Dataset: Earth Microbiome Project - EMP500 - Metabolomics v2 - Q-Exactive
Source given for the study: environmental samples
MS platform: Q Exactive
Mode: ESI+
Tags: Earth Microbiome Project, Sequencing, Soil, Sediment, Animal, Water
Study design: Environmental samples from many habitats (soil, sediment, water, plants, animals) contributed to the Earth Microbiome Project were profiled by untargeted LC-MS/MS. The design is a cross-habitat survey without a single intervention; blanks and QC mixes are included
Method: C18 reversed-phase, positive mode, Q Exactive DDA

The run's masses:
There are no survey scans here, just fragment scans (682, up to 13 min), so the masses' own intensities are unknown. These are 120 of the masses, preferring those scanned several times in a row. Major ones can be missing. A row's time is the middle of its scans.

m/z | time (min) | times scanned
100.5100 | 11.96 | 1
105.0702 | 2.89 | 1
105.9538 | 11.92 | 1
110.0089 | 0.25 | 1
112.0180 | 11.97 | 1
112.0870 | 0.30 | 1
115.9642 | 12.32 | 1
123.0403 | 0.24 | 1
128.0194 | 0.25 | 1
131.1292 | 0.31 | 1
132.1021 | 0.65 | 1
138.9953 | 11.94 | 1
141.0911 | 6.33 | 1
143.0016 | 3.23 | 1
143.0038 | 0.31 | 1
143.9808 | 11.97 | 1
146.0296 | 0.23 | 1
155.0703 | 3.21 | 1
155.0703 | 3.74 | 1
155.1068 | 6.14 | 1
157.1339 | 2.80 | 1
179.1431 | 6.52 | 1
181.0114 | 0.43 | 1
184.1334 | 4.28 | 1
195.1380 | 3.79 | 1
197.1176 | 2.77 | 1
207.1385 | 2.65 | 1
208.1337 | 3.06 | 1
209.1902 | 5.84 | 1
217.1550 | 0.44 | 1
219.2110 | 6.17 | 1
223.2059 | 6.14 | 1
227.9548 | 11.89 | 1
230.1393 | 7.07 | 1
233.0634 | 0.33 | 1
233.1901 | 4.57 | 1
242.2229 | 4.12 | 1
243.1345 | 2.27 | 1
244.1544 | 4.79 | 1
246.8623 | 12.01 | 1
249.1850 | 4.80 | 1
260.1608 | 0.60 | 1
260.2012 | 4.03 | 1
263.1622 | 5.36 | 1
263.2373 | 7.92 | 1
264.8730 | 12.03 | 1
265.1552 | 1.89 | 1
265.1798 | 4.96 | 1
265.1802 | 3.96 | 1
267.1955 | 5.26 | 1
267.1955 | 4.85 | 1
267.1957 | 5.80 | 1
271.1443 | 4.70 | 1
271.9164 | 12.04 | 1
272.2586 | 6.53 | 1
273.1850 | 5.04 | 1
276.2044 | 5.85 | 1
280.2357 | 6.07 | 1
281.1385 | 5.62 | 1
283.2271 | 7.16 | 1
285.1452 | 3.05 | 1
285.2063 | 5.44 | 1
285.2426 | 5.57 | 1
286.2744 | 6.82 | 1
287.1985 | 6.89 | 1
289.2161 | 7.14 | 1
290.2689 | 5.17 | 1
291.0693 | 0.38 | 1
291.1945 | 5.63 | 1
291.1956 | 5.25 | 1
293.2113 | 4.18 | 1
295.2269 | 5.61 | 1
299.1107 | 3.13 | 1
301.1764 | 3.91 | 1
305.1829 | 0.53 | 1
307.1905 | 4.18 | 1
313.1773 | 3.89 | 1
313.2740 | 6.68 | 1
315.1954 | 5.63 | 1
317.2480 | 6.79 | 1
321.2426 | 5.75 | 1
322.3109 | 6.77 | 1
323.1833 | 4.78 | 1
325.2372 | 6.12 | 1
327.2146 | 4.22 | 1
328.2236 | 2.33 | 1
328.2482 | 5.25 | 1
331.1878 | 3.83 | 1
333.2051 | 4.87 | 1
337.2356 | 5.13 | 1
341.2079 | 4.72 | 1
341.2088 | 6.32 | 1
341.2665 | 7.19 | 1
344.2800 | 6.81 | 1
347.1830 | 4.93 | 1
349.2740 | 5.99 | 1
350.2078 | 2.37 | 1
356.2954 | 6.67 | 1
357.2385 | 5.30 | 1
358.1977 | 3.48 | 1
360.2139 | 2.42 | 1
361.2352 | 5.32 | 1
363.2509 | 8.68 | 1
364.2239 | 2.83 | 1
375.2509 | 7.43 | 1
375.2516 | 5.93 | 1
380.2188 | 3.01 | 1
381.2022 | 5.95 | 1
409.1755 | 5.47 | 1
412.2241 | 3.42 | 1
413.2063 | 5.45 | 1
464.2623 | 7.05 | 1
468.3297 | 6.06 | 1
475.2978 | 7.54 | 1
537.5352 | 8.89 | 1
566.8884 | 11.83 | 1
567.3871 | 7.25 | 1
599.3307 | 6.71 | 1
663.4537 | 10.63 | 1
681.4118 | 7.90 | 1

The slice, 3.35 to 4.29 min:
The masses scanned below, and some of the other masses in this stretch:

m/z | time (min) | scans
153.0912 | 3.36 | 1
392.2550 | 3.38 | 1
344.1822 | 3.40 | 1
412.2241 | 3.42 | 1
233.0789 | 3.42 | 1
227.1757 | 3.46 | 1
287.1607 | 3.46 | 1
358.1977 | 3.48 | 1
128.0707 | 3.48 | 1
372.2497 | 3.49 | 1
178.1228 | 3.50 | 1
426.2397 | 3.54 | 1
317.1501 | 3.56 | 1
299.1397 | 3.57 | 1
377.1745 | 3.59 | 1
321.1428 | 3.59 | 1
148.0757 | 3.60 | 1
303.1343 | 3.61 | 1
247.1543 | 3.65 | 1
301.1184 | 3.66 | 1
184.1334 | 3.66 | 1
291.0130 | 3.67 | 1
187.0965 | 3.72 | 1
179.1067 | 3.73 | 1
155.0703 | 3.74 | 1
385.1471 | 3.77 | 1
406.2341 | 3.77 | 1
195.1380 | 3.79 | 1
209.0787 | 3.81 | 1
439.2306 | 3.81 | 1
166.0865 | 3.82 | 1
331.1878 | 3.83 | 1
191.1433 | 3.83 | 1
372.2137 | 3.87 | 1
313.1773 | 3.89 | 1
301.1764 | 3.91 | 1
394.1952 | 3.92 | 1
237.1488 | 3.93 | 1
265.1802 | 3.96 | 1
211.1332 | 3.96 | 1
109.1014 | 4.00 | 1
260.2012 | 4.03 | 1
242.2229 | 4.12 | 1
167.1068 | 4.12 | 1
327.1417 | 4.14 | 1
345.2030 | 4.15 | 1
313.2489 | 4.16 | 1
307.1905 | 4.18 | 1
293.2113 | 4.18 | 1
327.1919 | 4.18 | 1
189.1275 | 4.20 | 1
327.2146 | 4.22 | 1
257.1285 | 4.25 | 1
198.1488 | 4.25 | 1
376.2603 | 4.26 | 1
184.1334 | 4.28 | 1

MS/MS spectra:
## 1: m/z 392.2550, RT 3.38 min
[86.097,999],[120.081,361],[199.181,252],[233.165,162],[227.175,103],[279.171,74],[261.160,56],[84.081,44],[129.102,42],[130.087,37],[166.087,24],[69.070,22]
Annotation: Likely formula C21H33N3O4 ([M+H]+, ion C21H34N3O4+).
Ranked candidates for C21H33N3O4 [M+H]+:
Leu-Leu-Phe, CC(C)CC(N)C(=O)NC(CC(C)C)C(=O)NC(Cc1ccccc1)C(=O)O, p=0.14
Ile-Leu-Phe, CCC(C)C(N)C(=O)NC(CC(C)C)C(=O)NC(Cc1ccccc1)C(=O)O, p=0.05
Ile-Ile-Phe, CCC(C)C(N)C(=O)NC(C(=O)NC(Cc1ccccc1)C(=O)O)C(C)CC, p=0.04
Leu-Ile-Phe, CCC(C)C(NC(=O)C(N)CC(C)C)C(=O)NC(Cc1ccccc1)C(=O)O, p=0.03
other, p=0.74
Fragment ions:
84.081 = C5H10N+
86.097 = C5H12N+
120.081 = C8H10N+
129.102 = C6H13N2O+
199.181 = C11H23N2O+ loss of C10H11NO3
227.175 = C12H23N2O2+ loss of C9H11NO2
233.165 = C14H21N2O+ loss of C7H13NO3
261.160 = C15H21N2O2+ loss of C6H13NO2
279.171 = C15H23N2O3+ loss of C6H11NO

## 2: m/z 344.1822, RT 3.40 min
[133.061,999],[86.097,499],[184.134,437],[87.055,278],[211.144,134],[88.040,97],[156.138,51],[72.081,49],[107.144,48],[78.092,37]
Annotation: Likely formula C15H25N3O6 ([M+H]+, ion C15H26N3O6+).
Fragment ions:
72.081 = C4H10N+
86.097 = C5H12N+
87.055 = C3H7N2O+
88.040 = C3H6NO2+
133.061 = C4H9N2O3+
156.138 = C9H18NO+ loss of C6H8N2O5
184.134 = C10H18NO2+ loss of C5H8N2O4
211.144 = C11H19N2O2+ loss of C4H7NO4

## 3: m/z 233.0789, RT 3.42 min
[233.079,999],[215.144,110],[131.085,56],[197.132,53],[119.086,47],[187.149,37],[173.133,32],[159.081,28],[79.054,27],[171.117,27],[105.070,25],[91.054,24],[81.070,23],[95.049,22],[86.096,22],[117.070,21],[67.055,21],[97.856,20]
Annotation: By mass alone: 131.085 C10H11+, 119.086 C9H11+, 117.070 C9H9+, 105.070 C8H9+, 95.049 C6H7O+, 91.054 C7H7+, 86.096 C5H12N+, 81.070 C6H9+, 79.054 C6H7+, 67.055 C5H7+. Commonly read as 91.054 (benzyl or tropylium), 86.096 (leucine or isoleucine immonium), though other structures fit.

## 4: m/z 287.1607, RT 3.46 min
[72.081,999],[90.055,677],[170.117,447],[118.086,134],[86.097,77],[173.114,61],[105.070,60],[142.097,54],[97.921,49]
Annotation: Likely formula C13H22N2O5 ([M+H]+, ion C13H23N2O5+).
Fragment ions:
72.081 = C4H10N+
86.097 = C5H12N+
90.055 = C3H8NO2+ loss of C10H15NO3
105.070 = C8H9+ loss of C5H14N2O5
118.086 = C5H12NO2+ loss of C8H11NO3
170.117 = C9H16NO2+ loss of C4H7NO3

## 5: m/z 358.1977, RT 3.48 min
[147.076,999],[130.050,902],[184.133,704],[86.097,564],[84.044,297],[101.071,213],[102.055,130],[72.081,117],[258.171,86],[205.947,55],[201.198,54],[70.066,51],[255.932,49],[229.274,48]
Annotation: Likely formula C16H27N3O6 ([M+H]+, ion C16H28N3O6+).
Fragment ions:
70.066 = C4H8N+
72.081 = C4H10N+
84.044 = C4H6NO+
86.097 = C5H12N+
101.071 = C4H9N2O+
102.055 = C4H8NO2+
130.050 = C5H8NO3+
147.076 = C5H11N2O3+
184.133 = C10H18NO2+ loss of C6H10N2O4
258.171 = C13H24NO4+ loss of C3H4N2O2

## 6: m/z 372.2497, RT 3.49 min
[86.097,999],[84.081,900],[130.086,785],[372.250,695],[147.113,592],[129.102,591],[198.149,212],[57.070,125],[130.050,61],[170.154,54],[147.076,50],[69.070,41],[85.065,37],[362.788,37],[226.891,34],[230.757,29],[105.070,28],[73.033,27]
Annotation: Likely formula C18H33N3O5 ([M+H]+, ion C18H34N3O5+).
Fragment ions:
57.070 = C4H9+
69.070 = C5H9+
84.081 = C5H10N+
86.097 = C5H12N+
129.102 = C6H13N2O+
130.050 = C5H8NO3+
130.086 = C6H12NO2+
147.076 = C5H11N2O3+
147.113 = C6H15N2O2+
170.154 = C10H20NO+
198.149 = C11H20NO2+ loss of C7H14N2O3
372.250 = C18H34N3O5+ precursor

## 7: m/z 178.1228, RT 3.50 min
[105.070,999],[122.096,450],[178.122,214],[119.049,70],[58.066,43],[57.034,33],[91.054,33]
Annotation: Likely N-Phenethylpropionamide, CCC(=O)NCCc1ccccc1 (C11H15NO, [M+H]+). Class: Benzene and substituted derivatives.
Ranked candidates for C11H15NO [M+H]+:
N-Phenethylpropionamide, CCC(=O)NCCc1ccccc1, p=0.77
other, p=0.23
Fragment ions:
58.066 = C3H8N+ loss of C8H8O
105.070 = C8H9+ (*CCc1ccccc1)
119.049 = C8H7O+ loss of C3H9N
122.096 = C8H12N+ (*NCCc1ccccc1)
178.122 = C11H16NO+ precursor

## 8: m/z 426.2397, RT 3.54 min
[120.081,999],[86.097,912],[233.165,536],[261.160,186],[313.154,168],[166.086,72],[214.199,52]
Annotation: Likely formula C24H31N3O4 ([M+H]+, ion C24H32N3O4+). Class: Polypeptides.
Ranked candidates for C24H31N3O4 [M+H]+:
Phe-Leu-Phe, CC(C)CC(NC(=O)C(N)Cc1ccccc1)C(=O)NC(Cc1ccccc1)C(=O)O, p=0.25
Leu-Phe-Phe, CC(C)CC(N)C(=O)NC(Cc1ccccc1)C(=O)NC(Cc1ccccc1)C(=O)O, p=0.14
Phe-Phe-Leu, CC(C)CC(NC(=O)C(Cc1ccccc1)NC(=O)C(N)Cc1ccccc1)C(=O)O, p=0.04
Phe-Ile-Phe, CCC(C)C(NC(=O)C(N)Cc1ccccc1)C(=O)NC(Cc1ccccc1)C(=O)O, p=0.03
other, p=0.54
Fragment ions:
86.097 = C5H12N+
120.081 = C8H10N+
166.086 = C9H12NO2+
233.165 = C14H21N2O+ loss of C10H11NO3
261.160 = C15H21N2O2+ loss of C9H11NO2
313.154 = C18H21N2O3+ loss of C6H11NO

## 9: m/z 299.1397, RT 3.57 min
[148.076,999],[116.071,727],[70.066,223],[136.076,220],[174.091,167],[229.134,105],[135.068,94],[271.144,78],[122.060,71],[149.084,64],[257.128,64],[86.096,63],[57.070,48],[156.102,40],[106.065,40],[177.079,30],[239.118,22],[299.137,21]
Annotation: Likely formula C17H18N2O3 ([M+H]+, ion C17H19N2O3+).
Fragment ions:
57.070 = C4H9+
70.066 = C4H8N+
86.096 = C5H12N+
116.071 = C5H10NO2+ loss of C12H9NO
122.060 = C7H8NO+ loss of C10H11NO2
136.076 = C8H10NO+ loss of C9H9NO2
148.076 = C9H10NO+ loss of C8H9NO2
174.091 = C11H12NO+ loss of C6H7NO2
229.134 = C14H17N2O+ loss of C3H2O2
271.144 = C16H19N2O2+ loss of CO
299.137 = C17H19N2O3+ precursor

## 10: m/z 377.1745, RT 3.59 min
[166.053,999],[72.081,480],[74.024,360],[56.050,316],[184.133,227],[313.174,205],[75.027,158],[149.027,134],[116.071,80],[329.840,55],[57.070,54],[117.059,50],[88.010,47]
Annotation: Ranked ion formulas (unconfirmed): C16H29N2O6S+, score 0.62. The first would be C16H28N2O6S as [M+H]+. If C16H29N2O6S+: assigned product ions: 184.133 C10H18NO2+, 166.053 C5H12NO3S+, 149.027 C5H9O3S+, 116.071 C5H10NO2+, 74.024 C2H4NO2+, 72.081 C4H10N+, 57.070 C4H9+, 56.050 C3H6N+.

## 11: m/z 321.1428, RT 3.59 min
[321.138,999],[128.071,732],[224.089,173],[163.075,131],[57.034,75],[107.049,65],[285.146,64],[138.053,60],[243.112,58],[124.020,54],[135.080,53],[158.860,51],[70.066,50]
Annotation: By mass alone: 135.080 C9H11O+, 128.071 C6H10NO2+, 107.049 C7H7O+, 70.066 C4H8N+, 57.034 C3H5O+.

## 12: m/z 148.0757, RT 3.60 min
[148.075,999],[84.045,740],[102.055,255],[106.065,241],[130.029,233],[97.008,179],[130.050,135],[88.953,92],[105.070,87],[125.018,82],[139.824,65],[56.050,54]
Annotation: Likely formula C9H9NO ([M+H]+, ion C9H10NO+).
Ranked candidates for C9H9NO [M+H]+:
Indole-3-carbinol, OCc1c[nH]c2ccccc12, p=0.23
O=C1CCc2ccccc2N1, p=0.12
1,4-dihydroquinolin-3-ol, OC1=CNc2ccccc2C1, p=0.04
2,3-dihydro-1H-quinolin-4-one, O=C1CCNc2ccccc21, p=0.04
other, p=0.57
Fragment ions:
56.050 = C3H6N+ loss of C6H4O
84.045 = C4H6NO+ loss of C5H4
105.070 = C8H9+ loss of HNCO
106.065 = C7H8N+ loss of C2H2O
148.075 = C9H10NO+ precursor

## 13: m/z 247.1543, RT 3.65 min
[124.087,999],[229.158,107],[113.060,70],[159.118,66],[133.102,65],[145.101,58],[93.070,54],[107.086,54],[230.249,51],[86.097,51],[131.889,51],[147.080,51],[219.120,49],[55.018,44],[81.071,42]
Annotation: Best ion formula, uncertain: C12H23O5+. This ion alone may not settle the call.

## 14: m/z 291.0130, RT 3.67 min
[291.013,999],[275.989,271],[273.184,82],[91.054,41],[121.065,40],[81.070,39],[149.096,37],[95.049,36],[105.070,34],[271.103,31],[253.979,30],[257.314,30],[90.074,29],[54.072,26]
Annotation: By mass alone: 81.070 C6H9+.

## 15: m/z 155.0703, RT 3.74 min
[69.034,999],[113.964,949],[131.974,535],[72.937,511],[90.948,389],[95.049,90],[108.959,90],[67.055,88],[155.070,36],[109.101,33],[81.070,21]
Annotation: Composition C8H11O3+; not identified further. This ion alone may not settle the call. Much of the strong signal is not assigned to this ion.

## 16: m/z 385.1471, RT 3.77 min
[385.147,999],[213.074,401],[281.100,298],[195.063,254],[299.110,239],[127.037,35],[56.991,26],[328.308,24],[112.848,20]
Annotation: Likely CC(O)CC(=O)OC(C)CC(=O)OC(C)CC(=O)OC(C)CC(=O)O (C16H26O9, [M+Na]+).
Ranked candidates for C16H26O9 [M+Na]+:
CC(O)CC(=O)OC(C)CC(=O)OC(C)CC(=O)OC(C)CC(=O)O, p=0.78
other, p=0.22
Fragment ions:
127.037 = C4H8NaO3+
195.063 = C8H12NaO4+ loss of C8H14O5
213.074 = C8H14NaO5+ loss of C8H12O4
281.100 = C12H18NaO6+ loss of C4H8O3
299.110 = C12H20NaO7+ loss of C4H6O2
385.147 = C16H26NaO9+ precursor

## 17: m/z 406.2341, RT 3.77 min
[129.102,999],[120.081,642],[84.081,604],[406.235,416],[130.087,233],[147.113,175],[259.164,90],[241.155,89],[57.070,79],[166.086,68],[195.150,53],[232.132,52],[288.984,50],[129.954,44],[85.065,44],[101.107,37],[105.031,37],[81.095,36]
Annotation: Likely formula C21H31N3O5 ([M+H]+, ion C21H32N3O5+). Class: Carboxylic acids and derivatives.
Fragment ions:
57.070 = C4H9+
84.081 = C5H10N+
85.065 = C5H9O+
120.081 = C8H10N+
129.102 = C6H13N2O+
130.087 = C6H12NO2+
147.113 = C6H15N2O2+
166.086 = C9H12NO2+
195.150 = C11H19N2O+
241.155 = C12H21N2O3+ loss of C9H11NO2
406.235 = C21H32N3O5+ precursor

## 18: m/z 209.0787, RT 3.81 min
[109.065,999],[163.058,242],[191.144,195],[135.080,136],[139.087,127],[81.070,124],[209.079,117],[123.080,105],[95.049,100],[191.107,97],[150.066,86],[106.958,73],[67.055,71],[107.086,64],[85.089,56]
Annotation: Composition C9H14NaO4+; not identified further. This ion alone may not settle the call.
Fragment ions:
67.055 = C5H7+ loss of C4H7NaO4
81.070 = C6H9+ loss of C3H5NaO4
95.049 = C6H7O+ loss of C3H7NaO3
107.086 = C8H11+ loss of CH3NaO4
109.065 = C7H9O+ loss of C2H5NaO3
123.080 = C8H11O+ loss of CH3NaO3
135.080 = C9H11O+
209.079 = C9H14NaO4+ precursor

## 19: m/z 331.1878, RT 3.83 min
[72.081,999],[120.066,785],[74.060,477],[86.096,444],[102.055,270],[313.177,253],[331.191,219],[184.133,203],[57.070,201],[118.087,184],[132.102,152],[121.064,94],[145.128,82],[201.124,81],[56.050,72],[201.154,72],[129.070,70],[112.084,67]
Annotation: Likely formula C15H26N2O6 ([M+H]+, ion C15H27N2O6+).
Fragment ions:
56.050 = C3H6N+
57.070 = C4H9+
72.081 = C4H10N+
74.060 = C3H8NO+
86.096 = C5H12N+
102.055 = C4H8NO2+
118.087 = C5H12NO2+
120.066 = C4H10NO3+
121.064 = C8H9O+
129.070 = C10H9+
132.102 = C6H14NO2+ loss of C9H13NO4
184.133 = C10H18NO2+ loss of C5H9NO4
201.124 = C9H17N2O3+ loss of C6H10O3
313.177 = C15H25N2O5+ loss of H2O
331.191 = C15H27N2O6+ precursor

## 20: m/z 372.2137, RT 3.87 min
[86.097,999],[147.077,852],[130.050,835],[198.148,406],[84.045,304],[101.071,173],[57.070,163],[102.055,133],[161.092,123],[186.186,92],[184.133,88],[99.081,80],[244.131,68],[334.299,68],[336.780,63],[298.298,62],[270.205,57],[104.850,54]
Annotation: Likely formula C17H29N3O6 ([M+H]+, ion C17H30N3O6+).
Fragment ions:
57.070 = C4H9+
84.045 = C4H6NO+
86.097 = C5H12N+
99.081 = C6H11O+
101.071 = C4H9N2O+
102.055 = C4H8NO2+
130.050 = C5H8NO3+
147.077 = C5H11N2O3+
161.092 = C6H13N2O3+
184.133 = C10H18NO2+ loss of C7H12N2O4
186.186 = C11H24NO+ loss of C6H6N2O5
198.148 = C11H20NO2+ loss of C6H10N2O4

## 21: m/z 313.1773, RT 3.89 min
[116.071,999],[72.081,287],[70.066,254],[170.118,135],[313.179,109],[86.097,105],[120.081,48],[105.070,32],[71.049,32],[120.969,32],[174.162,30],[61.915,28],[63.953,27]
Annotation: Best ion formula, uncertain: C15H25N2O5+.
Fragment ions:
70.066 = C4H8N+
72.081 = C4H10N+
86.097 = C5H12N+
116.071 = C5H10NO2+ loss of C10H15NO3
120.081 = C8H10N+ loss of C7H15NO5
170.118 = C9H16NO2+ loss of C6H9NO3
313.179 = C15H25N2O5+ precursor

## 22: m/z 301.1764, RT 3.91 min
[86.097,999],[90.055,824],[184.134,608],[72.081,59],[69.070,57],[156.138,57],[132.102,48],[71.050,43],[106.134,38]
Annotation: Best ion formula, uncertain: C14H25N2O5+. This spectrum alone may not be enough to confirm it.
Fragment ions:
69.070 = C5H9+
71.050 = C4H7O+
72.081 = C4H10N+
86.097 = C5H12N+
90.055 = C3H8NO2+
132.102 = C6H14NO2+ loss of C8H11NO3
156.138 = C9H18NO+ loss of C5H7NO4
184.134 = C10H18NO2+ loss of C4H7NO3

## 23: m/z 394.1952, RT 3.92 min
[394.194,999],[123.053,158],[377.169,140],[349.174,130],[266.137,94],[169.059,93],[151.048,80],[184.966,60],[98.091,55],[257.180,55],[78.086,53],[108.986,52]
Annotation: Appears at about the same time as scan 20, and the two masses fit one molecule, C17H29N3O6, as [M+H]+ there and [M+Na]+ here. So this ion is probably C17H29N3NaO6+.
Fragment ions:
123.053 = C4H8N2NaO+
151.048 = C5H8N2NaO2+
169.059 = C5H10N2NaO3+
266.137 = C12H21NNaO4+ loss of C5H8N2O2
349.174 = C16H26N2NaO5+ loss of CH3NO
377.169 = C17H26N2NaO6+ loss of NH3
394.194 = C17H29N3NaO6+ precursor

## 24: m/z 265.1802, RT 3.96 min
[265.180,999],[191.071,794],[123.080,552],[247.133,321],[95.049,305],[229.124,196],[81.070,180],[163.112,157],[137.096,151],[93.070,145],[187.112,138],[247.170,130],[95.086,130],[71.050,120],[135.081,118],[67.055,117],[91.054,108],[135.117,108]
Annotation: Composition C16H25O3+; not identified further. A better scan would help confirm this.
Fragment ions:
67.055 = C5H7+ loss of C11H18O3
71.050 = C4H7O+ loss of C12H18O2
81.070 = C6H9+ loss of C10H16O3
91.054 = C7H7+ loss of C9H18O3
93.070 = C7H9+ loss of C9H16O3
95.049 = C6H7O+ loss of C10H18O2
95.086 = C7H11+ loss of C9H14O3
123.080 = C8H11O+ loss of C8H14O2
135.081 = C9H11O+ loss of C7H14O2
135.117 = C10H15+ loss of C6H10O3
137.096 = C9H13O+ loss of C7H12O2
163.112 = C11H15O+ loss of C5H10O2
187.112 = C13H15O+
247.170 = C16H23O2+ loss of H2O
265.180 = C16H25O3+ precursor

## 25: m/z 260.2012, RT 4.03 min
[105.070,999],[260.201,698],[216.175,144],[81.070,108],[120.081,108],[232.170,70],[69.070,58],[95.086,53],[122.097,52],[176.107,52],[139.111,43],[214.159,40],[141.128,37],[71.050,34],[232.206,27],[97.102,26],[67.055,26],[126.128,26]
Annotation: Composition C17H26NO+; not identified further.
Fragment ions:
69.070 = C5H9+ loss of C12H17NO
81.070 = C6H9+ loss of C11H17NO
95.086 = C7H11+ loss of C10H15NO
105.070 = C8H9+ loss of C9H17NO
120.081 = C8H10N+ loss of C9H16O
122.097 = C8H12N+ loss of C9H14O
139.111 = C9H15O+ loss of C8H11N
176.107 = C11H14NO+ loss of C6H12
216.175 = C15H22N+ loss of C2H4O
232.170 = C15H22NO+ loss of C2H4
260.201 = C17H26NO+ precursor

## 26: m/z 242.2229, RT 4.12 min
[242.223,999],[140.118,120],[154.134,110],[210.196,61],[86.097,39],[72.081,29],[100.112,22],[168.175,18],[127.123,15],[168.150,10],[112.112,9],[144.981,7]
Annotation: Likely formula C13H27N3O ([M+H]+, ion C13H28N3O+).
Fragment ions:
72.081 = C4H10N+ loss of C9H18N2O
86.097 = C5H12N+ loss of C8H16N2O
100.112 = C6H14N+ loss of C7H14N2O
112.112 = C7H14N+ loss of C6H14N2O
127.123 = C7H15N2+ loss of C6H13NO
140.118 = C7H14N3+ loss of C6H14O
154.134 = C8H16N3+ loss of C5H12O
168.150 = C9H18N3+ loss of C4H10O
168.175 = C11H22N+ loss of C2H6N2O
210.196 = C12H24N3+ loss of CH4O
242.223 = C13H28N3O+ precursor

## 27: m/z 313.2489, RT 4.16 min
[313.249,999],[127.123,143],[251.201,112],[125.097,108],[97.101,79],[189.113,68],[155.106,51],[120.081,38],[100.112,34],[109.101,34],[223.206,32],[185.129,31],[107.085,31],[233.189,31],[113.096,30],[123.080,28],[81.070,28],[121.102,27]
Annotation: Best ion formula, uncertain: C17H33N2O3+.
Fragment ions:
81.070 = C6H9+
97.101 = C7H13+
100.112 = C6H14N+
107.085 = C8H11+
109.101 = C8H13+
113.096 = C7H13O+
120.081 = C8H10N+
121.102 = C9H13+ loss of C8H20N2O3
123.080 = C8H11O+ loss of C9H22N2O2
125.097 = C8H13O+ loss of C9H20N2O2
127.123 = C7H15N2+ loss of C10H18O3
155.106 = C9H15O2+ loss of C8H18N2O
185.129 = C9H17N2O2+ loss of C8H16O
223.206 = C15H27O+ loss of C2H6N2O2
251.201 = C16H27O2+ loss of CH6N2O
313.249 = C17H33N2O3+ precursor

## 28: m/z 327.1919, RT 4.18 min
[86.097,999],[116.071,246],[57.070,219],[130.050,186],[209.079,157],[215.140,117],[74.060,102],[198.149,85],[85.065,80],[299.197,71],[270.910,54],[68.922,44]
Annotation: Best ion formula, uncertain: C16H27N2O5+.
Fragment ions:
57.070 = C4H9+
74.060 = C3H8NO+
85.065 = C5H9O+
86.097 = C5H12N+
116.071 = C5H10NO2+
130.050 = C5H8NO3+ loss of C11H19NO2
198.149 = C11H20NO2+ loss of C5H7NO3
215.140 = C10H19N2O3+ loss of C6H8O2
299.197 = C15H27N2O4+ loss of CO

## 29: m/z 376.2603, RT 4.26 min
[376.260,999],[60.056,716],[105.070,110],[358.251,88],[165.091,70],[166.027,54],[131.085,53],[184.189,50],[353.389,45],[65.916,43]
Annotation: Best ion formula, uncertain: C21H34N3O3+.
Fragment ions:
105.070 = C8H9+
131.085 = C10H11+
165.091 = C10H13O2+
376.260 = C21H34N3O3+ precursor

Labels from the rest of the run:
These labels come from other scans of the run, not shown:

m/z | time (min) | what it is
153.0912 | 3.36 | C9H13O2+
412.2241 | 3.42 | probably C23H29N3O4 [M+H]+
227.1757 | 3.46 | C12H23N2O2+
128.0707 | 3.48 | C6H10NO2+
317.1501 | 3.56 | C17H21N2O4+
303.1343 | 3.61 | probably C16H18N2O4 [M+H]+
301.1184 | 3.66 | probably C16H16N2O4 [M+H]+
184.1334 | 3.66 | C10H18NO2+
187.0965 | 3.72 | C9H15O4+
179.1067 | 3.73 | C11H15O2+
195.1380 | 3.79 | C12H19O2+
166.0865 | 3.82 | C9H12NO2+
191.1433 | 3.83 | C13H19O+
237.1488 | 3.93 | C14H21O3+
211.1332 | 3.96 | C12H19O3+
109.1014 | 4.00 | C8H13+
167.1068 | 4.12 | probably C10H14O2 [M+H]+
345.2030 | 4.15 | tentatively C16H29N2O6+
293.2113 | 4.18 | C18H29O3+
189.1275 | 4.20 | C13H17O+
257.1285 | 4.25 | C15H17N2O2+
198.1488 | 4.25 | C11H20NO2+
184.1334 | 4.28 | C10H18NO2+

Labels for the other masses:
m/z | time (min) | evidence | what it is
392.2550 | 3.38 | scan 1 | probably C21H33N3O4 [M+H]+
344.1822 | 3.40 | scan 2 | probably C15H25N3O6 [M+H]+
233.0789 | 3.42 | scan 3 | unlabelled
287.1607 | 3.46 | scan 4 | probably C13H22N2O5 [M+H]+
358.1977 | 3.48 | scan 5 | probably C16H27N3O6 [M+H]+
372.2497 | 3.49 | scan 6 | probably C18H33N3O5 [M+H]+
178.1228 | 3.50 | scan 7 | likely N-Phenethylpropionamide, C11H15NO [M+H]+
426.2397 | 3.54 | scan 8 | probably C24H31N3O4 [M+H]+
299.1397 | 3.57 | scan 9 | probably C17H18N2O3 [M+H]+
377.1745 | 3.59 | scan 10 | unlabelled
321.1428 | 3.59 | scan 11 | unlabelled
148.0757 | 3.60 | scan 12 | probably C9H9NO [M+H]+
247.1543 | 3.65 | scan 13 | tentatively C12H23O5+
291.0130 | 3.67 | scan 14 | unlabelled
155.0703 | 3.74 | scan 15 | probably C8H11O3+ (the spectrum may be mixed)
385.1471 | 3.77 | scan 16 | likely CC(O)CC(=O)OC(C)CC(=O)OC(C)CC(=O)OC(C)CC(=O)O, C16H26O9 [M+Na]+
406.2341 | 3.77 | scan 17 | probably C21H31N3O5 [M+H]+
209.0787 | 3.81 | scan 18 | probably C9H14NaO4+
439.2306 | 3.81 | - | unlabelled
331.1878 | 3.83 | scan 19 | probably C15H26N2O6 [M+H]+
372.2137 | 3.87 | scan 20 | probably C17H29N3O6 [M+H]+
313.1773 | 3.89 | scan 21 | tentatively C15H25N2O5+
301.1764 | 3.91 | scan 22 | tentatively C14H25N2O5+
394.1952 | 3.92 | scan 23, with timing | probably [M+Na]+ of the molecule that gives 372.2137 (C17H29N3O6)
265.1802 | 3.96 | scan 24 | probably C16H25O3+
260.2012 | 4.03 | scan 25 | C17H26NO+
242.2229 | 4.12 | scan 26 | probably C13H27N3O [M+H]+
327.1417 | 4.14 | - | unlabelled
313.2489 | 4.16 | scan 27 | tentatively C17H33N2O3+
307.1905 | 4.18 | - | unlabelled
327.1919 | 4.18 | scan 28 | tentatively C16H27N2O5+
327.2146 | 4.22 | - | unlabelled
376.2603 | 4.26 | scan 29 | tentatively C21H34N3O3+

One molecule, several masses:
- At 3.87 min, 2 masses probably come from one molecule, C17H29N3O6: 372.2137 [M+H]+ and 394.1952 [M+Na]+.